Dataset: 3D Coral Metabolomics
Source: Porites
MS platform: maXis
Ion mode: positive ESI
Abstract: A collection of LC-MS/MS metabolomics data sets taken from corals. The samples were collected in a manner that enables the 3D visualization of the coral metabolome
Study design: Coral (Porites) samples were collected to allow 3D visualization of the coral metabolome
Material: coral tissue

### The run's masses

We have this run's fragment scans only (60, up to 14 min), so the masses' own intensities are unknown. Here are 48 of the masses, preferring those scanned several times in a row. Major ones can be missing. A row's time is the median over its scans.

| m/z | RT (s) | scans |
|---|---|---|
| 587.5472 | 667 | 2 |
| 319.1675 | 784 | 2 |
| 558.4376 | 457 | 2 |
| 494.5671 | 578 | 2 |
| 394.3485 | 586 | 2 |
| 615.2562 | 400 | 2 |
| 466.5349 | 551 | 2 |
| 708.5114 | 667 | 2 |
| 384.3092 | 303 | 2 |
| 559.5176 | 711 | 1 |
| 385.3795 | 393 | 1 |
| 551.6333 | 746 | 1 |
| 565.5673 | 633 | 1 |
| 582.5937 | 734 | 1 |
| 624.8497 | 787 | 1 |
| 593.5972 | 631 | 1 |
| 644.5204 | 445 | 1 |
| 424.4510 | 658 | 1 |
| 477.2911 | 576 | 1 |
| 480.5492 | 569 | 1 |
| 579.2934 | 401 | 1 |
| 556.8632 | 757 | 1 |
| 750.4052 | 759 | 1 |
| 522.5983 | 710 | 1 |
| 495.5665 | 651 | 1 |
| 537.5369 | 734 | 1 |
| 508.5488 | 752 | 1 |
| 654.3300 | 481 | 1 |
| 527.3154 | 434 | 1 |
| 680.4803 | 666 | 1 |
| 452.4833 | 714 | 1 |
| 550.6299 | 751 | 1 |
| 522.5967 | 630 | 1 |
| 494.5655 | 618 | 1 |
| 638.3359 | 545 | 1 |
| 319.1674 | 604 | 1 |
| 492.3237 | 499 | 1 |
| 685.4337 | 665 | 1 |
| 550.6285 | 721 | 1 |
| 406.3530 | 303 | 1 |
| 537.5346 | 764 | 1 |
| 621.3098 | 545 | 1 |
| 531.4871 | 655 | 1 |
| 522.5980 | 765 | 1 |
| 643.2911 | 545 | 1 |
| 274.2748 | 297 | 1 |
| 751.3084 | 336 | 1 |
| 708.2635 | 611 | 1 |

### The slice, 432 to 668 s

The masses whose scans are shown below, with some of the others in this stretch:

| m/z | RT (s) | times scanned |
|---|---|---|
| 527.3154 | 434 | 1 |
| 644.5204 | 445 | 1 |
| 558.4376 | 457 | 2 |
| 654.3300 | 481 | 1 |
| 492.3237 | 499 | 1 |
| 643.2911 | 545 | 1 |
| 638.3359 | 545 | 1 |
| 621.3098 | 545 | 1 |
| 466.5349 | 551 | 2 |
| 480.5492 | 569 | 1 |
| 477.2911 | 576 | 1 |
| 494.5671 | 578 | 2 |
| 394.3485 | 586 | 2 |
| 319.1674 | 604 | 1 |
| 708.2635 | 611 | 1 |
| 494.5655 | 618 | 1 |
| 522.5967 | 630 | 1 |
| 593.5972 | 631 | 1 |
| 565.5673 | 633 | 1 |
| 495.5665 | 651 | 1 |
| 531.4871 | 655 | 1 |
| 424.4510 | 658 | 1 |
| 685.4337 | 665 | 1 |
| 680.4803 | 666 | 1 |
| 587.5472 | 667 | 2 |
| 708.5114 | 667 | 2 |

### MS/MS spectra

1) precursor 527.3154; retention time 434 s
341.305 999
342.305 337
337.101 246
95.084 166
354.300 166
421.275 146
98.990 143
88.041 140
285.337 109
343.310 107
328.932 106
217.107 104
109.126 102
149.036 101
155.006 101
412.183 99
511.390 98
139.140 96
Small ions: 88.041 C3H6NO2+. No confident formula. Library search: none.

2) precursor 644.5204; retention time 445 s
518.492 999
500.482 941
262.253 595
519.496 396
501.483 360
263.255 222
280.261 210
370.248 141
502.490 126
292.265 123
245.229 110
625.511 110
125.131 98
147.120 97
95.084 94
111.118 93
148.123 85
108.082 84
Small ions: 125.131 C9H17+, 111.118 C8H15+, 108.082 C7H10N+. No confident formula. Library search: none.

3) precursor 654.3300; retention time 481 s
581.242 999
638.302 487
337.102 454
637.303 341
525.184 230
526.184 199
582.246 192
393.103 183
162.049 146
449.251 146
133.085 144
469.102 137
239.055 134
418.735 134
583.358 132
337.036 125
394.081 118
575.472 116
Tentative composition C33H54NO8P2+. This spectrum alone may not be enough to confirm it.
Assigned peaks: 638.302 C32H50NO8P2+ (loss of CH4); 637.303 C33H51O8P2+ (loss of NH3); 581.242 C29H43O8P2+ (loss of C4H11N); 525.184 C25H35O8P2+; 394.081 C14H22NO8P2+; 393.103 C19H23O5P2+

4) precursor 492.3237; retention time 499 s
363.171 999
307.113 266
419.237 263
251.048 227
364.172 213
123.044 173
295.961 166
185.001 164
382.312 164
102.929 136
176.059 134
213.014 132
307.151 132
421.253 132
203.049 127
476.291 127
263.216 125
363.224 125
Tentative composition C30H42N3O3+. This scan alone may not settle the call.

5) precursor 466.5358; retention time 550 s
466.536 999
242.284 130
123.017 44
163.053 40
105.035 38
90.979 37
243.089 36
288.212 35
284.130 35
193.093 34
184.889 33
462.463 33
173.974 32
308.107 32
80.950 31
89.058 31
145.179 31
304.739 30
Tentative composition C32H68N+.

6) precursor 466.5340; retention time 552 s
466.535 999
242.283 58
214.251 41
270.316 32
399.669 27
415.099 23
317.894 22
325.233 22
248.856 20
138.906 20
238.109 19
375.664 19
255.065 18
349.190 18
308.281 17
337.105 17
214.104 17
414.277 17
The ion is C32H68N+.

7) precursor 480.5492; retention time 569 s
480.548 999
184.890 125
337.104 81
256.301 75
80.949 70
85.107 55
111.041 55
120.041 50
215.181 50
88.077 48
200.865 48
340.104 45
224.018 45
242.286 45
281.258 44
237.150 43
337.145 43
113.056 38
Tentative composition C33H70N+.

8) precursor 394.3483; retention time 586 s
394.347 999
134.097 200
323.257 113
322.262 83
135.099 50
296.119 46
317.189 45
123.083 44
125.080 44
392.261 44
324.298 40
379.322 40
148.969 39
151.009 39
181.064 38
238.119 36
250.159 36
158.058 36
Tentative composition C28H44N+. This scan alone may not settle the call.

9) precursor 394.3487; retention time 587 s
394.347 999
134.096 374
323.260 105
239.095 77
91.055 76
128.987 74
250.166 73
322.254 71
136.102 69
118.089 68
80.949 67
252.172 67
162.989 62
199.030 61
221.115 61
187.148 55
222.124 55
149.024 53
Tentative composition C28H44N+. This scan alone may not settle the call.

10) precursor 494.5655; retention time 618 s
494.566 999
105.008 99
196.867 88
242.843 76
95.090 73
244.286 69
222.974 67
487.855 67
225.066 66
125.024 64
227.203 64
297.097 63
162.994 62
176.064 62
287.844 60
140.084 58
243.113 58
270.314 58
Tentative composition C34H72N+.

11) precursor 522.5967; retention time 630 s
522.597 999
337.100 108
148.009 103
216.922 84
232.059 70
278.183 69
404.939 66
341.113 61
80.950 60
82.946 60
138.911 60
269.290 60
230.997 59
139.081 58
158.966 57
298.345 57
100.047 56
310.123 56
Tentative composition C36H76N+.

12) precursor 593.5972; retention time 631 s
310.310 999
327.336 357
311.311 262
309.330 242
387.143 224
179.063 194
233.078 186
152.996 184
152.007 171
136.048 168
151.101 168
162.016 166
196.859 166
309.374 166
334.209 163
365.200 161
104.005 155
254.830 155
Ion C38H77N2O2+, likely [M+H]+ of C38H76N2O2; structure open. Some main peaks are unassigned, so the spectrum may be mixed.

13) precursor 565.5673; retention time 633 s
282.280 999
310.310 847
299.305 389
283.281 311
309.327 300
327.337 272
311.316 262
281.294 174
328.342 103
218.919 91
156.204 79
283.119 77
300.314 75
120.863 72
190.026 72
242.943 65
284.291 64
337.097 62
Tentative composition C36H73N2O2+.
Structure candidates for C36H72N2O2 [M+H]+, most likely first: 0.29 N-[2-(hexadecanoylamino)ethyl]octadecanamide, CCCCCCCCCCCCCCCCCC(=O)NCCNC(=O)CCCCCCCCCCCCCCC; 0.08 N-[4-(hexadecanoylamino)butyl]hexadecanamide, CCCCCCCCCCCCCCCC(=O)NCCCCNC(=O)CCCCCCCCCCCCCCC; 0.63 something else
Assigned peaks: 327.337 C20H43N2O+; 310.310 C20H40NO+; 309.327 C20H41N2+; 299.305 C18H39N2O+; 282.280 C18H36NO+; 281.294 C18H37N2+

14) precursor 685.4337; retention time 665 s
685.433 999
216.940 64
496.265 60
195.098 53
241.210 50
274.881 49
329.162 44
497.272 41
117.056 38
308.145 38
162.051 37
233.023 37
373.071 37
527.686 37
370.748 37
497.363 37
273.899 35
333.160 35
Tentative composition C42H63NaO4P+. Another ion of the same compound would help confirm this.

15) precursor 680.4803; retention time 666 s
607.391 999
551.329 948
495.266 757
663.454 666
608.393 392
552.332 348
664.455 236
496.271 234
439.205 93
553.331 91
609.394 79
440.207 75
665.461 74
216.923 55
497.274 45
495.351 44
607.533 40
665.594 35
[M+NH4]+ of C42H63O4P, probably Tris(2,4-di-tert-butylphenyl)phosphate, CC(C)(C)c1ccc(OP(=O)(Oc2ccc(C(C)(C)C)cc2C(C)(C)C)Oc2ccc(C(C)(C)C)cc2C(C)(C)C)c(C(C)(C)C)c1. Class: Organic phosphoric acids and derivatives.
Structure candidates for C42H63O4P [M+NH4]+, most likely first: 0.82 Tris(2,4-di-tert-butylphenyl)phosphate, CC(C)(C)c1ccc(OP(=O)(Oc2ccc(C(C)(C)C)cc2C(C)(C)C)Oc2ccc(C(C)(C)C)cc2C(C)(C)C)c(C(C)(C)C)c1; 0.18 something else
Assigned peaks: 663.454 C42H64O4P+ (loss of NH3); 607.391 C38H56O4P+ (loss of C4H11N); 551.329 C34H48O4P+; 495.266 C30H40O4P+; 439.205 C26H32O4P+

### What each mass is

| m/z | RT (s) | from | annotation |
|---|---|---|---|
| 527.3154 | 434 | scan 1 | unknown |
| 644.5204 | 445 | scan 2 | unknown |
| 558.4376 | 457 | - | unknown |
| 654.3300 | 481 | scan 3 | tentatively C33H54NO8P2+ |
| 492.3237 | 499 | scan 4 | tentatively C30H42N3O3+ |
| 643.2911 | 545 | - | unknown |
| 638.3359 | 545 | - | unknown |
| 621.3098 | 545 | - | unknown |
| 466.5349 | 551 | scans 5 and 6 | tentatively C32H68N+ |
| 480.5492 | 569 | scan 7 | tentatively C33H70N+ |
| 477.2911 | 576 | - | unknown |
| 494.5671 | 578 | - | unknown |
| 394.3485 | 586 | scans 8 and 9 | tentatively C28H44N+ |
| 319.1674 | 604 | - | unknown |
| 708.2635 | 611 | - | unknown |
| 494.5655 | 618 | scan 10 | tentatively C34H72N+ |
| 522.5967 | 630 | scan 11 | tentatively C36H76N+ |
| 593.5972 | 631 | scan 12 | probably C38H76N2O2 [M+H]+ (the spectrum may be mixed) |
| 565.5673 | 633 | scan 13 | tentatively C36H73N2O2+ |
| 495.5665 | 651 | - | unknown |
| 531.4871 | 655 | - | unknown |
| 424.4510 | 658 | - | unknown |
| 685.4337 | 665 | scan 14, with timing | probably [M+Na]+ of the molecule that gives 680.4803 (likely Tris(2,4-di-tert-butylphenyl)phosphate), usually a lab contaminant |
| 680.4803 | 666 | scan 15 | likely Tris(2,4-di-tert-butylphenyl)phosphate, C42H63O4P [M+NH4]+, usually a lab contaminant |
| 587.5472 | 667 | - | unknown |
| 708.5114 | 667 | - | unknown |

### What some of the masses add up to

- At 666 s, 2 masses probably come from one molecule, likely Tris(2,4-di-tert-butylphenyl)phosphate (C42H63O4P), usually a lab contaminant: 680.4803 [M+NH4]+ and 685.4337 [M+Na]+.